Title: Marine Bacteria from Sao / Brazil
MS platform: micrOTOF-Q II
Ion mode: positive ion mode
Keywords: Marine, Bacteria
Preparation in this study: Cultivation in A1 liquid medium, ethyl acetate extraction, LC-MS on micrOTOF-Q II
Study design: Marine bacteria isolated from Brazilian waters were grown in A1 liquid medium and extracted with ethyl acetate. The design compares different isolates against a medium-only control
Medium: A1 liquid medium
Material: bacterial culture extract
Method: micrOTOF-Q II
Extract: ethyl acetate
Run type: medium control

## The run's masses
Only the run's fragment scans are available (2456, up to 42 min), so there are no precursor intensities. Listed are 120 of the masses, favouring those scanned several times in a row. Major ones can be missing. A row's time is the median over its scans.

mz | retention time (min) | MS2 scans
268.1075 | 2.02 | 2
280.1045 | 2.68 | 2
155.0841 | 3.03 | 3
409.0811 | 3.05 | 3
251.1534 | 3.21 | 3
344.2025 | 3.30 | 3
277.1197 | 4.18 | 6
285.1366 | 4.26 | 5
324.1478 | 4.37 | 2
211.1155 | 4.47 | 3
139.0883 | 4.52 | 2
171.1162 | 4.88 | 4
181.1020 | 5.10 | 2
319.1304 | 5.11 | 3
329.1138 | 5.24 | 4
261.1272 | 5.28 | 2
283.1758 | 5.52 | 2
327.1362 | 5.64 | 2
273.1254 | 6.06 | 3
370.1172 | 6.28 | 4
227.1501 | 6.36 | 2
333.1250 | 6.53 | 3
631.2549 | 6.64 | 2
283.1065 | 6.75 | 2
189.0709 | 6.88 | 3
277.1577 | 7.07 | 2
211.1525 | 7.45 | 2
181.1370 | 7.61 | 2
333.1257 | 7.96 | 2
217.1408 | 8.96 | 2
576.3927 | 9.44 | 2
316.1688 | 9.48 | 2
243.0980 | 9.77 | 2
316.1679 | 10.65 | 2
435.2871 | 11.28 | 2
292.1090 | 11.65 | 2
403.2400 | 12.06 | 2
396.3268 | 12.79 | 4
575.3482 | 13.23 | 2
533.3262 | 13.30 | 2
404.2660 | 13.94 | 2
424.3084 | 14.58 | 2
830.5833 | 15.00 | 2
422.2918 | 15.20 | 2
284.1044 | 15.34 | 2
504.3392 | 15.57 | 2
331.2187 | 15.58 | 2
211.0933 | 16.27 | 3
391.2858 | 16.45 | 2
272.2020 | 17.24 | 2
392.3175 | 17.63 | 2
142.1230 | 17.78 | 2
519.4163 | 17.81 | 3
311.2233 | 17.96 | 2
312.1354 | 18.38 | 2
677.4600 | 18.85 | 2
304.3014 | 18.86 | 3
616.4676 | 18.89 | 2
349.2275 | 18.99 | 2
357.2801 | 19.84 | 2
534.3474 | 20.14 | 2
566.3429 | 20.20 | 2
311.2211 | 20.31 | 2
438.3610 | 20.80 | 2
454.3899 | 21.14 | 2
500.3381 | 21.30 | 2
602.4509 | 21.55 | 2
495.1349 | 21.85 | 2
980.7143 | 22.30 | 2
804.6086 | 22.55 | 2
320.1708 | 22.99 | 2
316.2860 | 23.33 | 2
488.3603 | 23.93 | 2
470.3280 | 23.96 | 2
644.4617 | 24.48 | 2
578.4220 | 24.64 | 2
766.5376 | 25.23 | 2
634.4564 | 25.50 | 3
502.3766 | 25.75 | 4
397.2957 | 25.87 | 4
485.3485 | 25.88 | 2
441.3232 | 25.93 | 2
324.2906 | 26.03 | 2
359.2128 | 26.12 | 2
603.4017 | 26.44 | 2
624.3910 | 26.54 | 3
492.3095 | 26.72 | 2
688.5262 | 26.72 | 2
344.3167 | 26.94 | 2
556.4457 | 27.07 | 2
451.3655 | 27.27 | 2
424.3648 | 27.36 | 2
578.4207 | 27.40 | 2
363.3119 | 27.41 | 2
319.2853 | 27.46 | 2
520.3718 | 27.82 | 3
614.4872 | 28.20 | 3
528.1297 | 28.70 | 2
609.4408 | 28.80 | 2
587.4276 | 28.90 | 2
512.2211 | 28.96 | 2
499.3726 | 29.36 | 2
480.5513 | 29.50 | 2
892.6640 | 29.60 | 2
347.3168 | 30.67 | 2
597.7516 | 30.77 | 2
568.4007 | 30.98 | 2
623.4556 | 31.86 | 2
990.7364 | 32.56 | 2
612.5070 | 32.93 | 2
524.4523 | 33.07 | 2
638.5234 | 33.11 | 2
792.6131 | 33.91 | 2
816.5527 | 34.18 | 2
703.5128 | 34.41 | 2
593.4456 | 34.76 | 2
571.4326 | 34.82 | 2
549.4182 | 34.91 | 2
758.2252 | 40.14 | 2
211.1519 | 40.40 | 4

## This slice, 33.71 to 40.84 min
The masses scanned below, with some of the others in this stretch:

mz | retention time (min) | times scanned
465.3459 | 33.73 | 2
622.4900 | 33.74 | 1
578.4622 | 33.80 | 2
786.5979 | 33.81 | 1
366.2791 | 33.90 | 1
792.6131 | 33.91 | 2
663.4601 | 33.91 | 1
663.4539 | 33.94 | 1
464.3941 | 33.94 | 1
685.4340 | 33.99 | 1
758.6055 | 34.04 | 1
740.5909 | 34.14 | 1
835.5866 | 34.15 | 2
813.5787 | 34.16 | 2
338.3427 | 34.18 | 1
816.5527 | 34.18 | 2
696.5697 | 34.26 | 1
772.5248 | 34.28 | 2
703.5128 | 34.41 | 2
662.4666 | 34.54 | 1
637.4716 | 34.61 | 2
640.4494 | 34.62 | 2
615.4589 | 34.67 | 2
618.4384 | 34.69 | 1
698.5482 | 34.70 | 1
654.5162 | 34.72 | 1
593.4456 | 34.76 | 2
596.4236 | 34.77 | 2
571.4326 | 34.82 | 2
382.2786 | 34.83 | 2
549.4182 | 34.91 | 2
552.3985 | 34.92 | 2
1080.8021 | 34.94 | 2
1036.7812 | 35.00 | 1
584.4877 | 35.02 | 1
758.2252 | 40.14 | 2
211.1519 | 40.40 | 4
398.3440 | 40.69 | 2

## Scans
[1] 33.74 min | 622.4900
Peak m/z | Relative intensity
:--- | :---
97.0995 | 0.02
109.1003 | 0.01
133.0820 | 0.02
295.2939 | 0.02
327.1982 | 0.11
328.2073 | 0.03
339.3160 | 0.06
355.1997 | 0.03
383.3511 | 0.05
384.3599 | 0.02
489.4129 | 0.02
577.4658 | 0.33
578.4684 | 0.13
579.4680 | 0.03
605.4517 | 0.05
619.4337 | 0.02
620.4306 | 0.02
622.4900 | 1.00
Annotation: Neutral losses: CH3NO to 577.4658. By mass alone: 97.0995 C7H13+. No formula scored well. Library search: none.

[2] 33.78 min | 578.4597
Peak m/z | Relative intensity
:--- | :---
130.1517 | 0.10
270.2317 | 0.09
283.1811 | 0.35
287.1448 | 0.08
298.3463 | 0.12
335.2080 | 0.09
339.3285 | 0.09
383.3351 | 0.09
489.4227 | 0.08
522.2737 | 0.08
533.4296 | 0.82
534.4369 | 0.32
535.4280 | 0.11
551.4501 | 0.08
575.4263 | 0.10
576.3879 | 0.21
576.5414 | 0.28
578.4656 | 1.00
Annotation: Neutral losses: CH3NO to 533.4296. No formula scored well. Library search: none.

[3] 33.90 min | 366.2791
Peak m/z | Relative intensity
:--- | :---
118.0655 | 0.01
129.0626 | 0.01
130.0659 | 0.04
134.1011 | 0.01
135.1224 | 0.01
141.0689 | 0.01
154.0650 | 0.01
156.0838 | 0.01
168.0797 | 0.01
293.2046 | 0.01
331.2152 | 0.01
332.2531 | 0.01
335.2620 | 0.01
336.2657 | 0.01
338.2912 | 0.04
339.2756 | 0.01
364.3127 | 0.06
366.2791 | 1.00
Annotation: Neutral losses: CH2O to 336.2657. By mass alone: 118.0655 C8H8N+. No formula scored well. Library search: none.

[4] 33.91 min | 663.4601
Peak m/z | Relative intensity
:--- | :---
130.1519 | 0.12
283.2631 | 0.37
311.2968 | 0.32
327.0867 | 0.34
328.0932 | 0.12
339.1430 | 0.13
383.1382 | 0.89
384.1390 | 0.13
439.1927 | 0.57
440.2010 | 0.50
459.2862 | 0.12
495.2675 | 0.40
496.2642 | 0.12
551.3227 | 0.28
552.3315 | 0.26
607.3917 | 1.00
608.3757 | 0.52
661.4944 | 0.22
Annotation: Neutral losses: C4H8 to 607.3917. C42H64O4P+; most likely C42H63O4P as [M+H]+. No structure assigned.

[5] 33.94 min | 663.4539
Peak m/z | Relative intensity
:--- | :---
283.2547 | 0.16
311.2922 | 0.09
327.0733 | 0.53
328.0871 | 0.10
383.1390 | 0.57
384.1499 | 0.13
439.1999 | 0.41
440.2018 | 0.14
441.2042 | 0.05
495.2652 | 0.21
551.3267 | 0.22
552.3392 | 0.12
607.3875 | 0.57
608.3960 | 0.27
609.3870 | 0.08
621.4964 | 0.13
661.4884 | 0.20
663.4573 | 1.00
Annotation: Neutral losses: C4H8 to 607.3875. [M+H]+ of C42H63O4P, probably Tris(2,4-di-tert-butylphenyl)phosphate, CC(C)(C)c1ccc(OP(=O)(Oc2ccc(C(C)(C)C)cc2C(C)(C)C)Oc2ccc(C(C)(C)C)cc2C(C)(C)C)c(C(C)(C)C)c1. Class: Organic phosphoric acids and derivatives.
Possible structures for C42H63O4P [M+H]+ (probability):
Tris(2,4-di-tert-butylphenyl)phosphate, CC(C)(C)c1ccc(OP(=O)(Oc2ccc(C(C)(C)C)cc2C(C)(C)C)Oc2ccc(C(C)(C)C)cc2C(C)(C)C)c(C(C)(C)C)c1, p=0.71
other, p=0.29

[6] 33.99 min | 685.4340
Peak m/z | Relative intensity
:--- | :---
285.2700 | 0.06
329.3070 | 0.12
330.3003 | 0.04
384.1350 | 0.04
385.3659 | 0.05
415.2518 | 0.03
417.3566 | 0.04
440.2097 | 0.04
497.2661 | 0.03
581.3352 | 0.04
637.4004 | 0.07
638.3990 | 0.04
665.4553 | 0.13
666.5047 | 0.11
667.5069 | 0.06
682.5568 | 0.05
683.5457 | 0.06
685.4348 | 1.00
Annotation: Elutes with scan 5, and together they fit one molecule, C42H63O4P, as [M+H]+ there and [M+Na]+ here. So this ion is probably C42H63NaO4P+.

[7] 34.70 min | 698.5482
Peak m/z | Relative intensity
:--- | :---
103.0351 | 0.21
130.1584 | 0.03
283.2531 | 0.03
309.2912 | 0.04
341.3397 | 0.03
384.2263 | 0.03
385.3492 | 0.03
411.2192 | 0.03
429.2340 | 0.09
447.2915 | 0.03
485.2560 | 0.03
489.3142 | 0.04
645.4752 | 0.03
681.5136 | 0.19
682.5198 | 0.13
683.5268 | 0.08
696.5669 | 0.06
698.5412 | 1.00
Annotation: Neutral losses: NH3 to 681.5136. By mass alone: 130.1584 C8H20N+. No formula scored well. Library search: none.

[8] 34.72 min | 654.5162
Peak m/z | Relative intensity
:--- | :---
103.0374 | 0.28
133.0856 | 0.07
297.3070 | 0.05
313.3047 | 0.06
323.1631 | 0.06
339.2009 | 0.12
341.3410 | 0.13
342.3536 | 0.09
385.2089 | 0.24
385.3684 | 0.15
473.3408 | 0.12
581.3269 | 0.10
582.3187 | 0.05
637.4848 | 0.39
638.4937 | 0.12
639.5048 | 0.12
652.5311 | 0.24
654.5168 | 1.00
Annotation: Neutral losses: NH3 to 637.4848. By mass alone: 103.0374 C4H7O3+. No formula scored well. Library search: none.

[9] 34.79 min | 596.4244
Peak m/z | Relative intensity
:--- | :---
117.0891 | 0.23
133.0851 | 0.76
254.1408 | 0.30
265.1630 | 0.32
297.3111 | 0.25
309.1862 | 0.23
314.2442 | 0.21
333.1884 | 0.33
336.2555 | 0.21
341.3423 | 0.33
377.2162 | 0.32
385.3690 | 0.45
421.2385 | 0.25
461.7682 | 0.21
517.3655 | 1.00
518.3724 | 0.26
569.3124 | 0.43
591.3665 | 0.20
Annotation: Neutral losses: C6H6 to 518.3724. No formula scored well. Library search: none.

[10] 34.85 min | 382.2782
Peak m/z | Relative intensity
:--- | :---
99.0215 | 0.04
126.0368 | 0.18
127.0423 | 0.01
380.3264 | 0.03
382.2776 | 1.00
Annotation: Formula candidates: C22H40NO2S+ 0.12. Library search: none.

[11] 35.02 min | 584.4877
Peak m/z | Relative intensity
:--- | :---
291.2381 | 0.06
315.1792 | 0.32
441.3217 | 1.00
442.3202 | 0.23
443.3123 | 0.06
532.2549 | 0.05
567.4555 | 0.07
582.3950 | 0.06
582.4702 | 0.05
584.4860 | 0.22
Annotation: Tentative composition C34H66NO6+.

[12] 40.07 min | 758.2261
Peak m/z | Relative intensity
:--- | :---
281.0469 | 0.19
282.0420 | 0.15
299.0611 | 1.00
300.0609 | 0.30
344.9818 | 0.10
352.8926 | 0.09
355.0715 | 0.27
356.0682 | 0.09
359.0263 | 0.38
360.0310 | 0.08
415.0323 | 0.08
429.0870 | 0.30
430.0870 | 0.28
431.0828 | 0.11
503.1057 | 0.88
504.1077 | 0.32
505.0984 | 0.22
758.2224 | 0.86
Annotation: Likely siloxane background ion.

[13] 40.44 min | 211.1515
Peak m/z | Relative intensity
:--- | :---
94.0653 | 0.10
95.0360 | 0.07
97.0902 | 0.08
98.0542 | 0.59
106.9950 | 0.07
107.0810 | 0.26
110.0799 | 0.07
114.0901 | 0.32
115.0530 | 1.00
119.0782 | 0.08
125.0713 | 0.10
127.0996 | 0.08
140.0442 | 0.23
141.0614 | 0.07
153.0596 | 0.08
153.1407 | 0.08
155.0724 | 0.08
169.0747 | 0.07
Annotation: No formula scored well. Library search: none.

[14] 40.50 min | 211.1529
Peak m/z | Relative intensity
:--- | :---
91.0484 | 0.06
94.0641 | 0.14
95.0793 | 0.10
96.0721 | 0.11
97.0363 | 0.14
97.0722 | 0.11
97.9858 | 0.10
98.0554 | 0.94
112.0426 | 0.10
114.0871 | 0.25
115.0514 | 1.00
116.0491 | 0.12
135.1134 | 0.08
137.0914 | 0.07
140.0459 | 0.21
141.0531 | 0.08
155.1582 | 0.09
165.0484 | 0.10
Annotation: No formula scored well. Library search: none.

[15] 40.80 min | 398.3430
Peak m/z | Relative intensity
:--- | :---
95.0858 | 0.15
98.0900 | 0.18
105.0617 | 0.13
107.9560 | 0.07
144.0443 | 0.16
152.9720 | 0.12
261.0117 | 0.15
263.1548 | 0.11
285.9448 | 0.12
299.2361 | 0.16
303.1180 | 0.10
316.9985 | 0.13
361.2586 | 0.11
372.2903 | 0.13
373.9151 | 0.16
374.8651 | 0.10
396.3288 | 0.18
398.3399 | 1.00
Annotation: By mass alone: 95.0858 C7H11+. No formula scored well. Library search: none.

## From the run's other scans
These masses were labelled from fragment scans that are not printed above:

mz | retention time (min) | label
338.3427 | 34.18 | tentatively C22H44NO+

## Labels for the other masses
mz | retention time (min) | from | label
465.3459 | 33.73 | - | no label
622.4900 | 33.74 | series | likely an ethoxylated polymer, one of a series with steps of C2H4O
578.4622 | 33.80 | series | likely an ethoxylated polymer, one of a series with steps of C2H4O
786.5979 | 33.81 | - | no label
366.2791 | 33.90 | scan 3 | no label
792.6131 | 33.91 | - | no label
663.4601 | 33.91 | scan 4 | probably C42H63O4P [M+H]+
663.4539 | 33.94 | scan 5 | likely Tris(2,4-di-tert-butylphenyl)phosphate, C42H63O4P [M+H]+, usually a lab contaminant
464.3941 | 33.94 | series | likely an ethoxylated polymer, one of a series with steps of C2H4O
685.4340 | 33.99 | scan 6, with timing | probably [M+Na]+ of the molecule that gives 663.4539 (likely Tris(2,4-di-tert-butylphenyl)phosphate), usually a lab contaminant
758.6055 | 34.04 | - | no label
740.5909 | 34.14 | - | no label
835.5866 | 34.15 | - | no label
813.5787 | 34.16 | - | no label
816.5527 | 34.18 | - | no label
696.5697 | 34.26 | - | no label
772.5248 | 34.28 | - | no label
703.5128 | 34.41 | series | likely an ethoxylated polymer, one of a series with steps of C2H4O
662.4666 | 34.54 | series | likely an ethoxylated polymer, one of a series with steps of C2H4O
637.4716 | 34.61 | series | likely an ethoxylated polymer, one of a series with steps of C2H4O
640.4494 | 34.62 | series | likely an ethoxylated polymer, one of a series with steps of C2H4O
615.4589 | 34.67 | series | likely an ethoxylated polymer, one of a series with steps of C2H4O
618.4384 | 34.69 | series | likely an ethoxylated polymer, one of a series with steps of C2H4O
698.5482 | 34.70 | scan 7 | no label
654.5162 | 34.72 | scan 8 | no label
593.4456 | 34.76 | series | likely an ethoxylated polymer, one of a series with steps of C2H4O
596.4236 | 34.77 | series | likely an ethoxylated polymer, one of a series with steps of C2H4O
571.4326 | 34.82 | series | likely an ethoxylated polymer, one of a series with steps of C2H4O
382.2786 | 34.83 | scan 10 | no label
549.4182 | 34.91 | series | likely an ethoxylated polymer, one of a series with steps of C2H4O
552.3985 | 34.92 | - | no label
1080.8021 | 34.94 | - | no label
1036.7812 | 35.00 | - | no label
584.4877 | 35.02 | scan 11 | tentatively C34H66NO6+
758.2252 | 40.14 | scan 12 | probably a siloxane background ion
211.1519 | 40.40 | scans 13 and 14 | no label
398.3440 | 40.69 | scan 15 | no label

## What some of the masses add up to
- At 33.94 min, 2 masses probably come from one molecule, likely Tris(2,4-di-tert-butylphenyl)phosphate (C42H63O4P), usually a lab contaminant: 663.4539 [M+H]+ and 685.4340 [M+Na]+.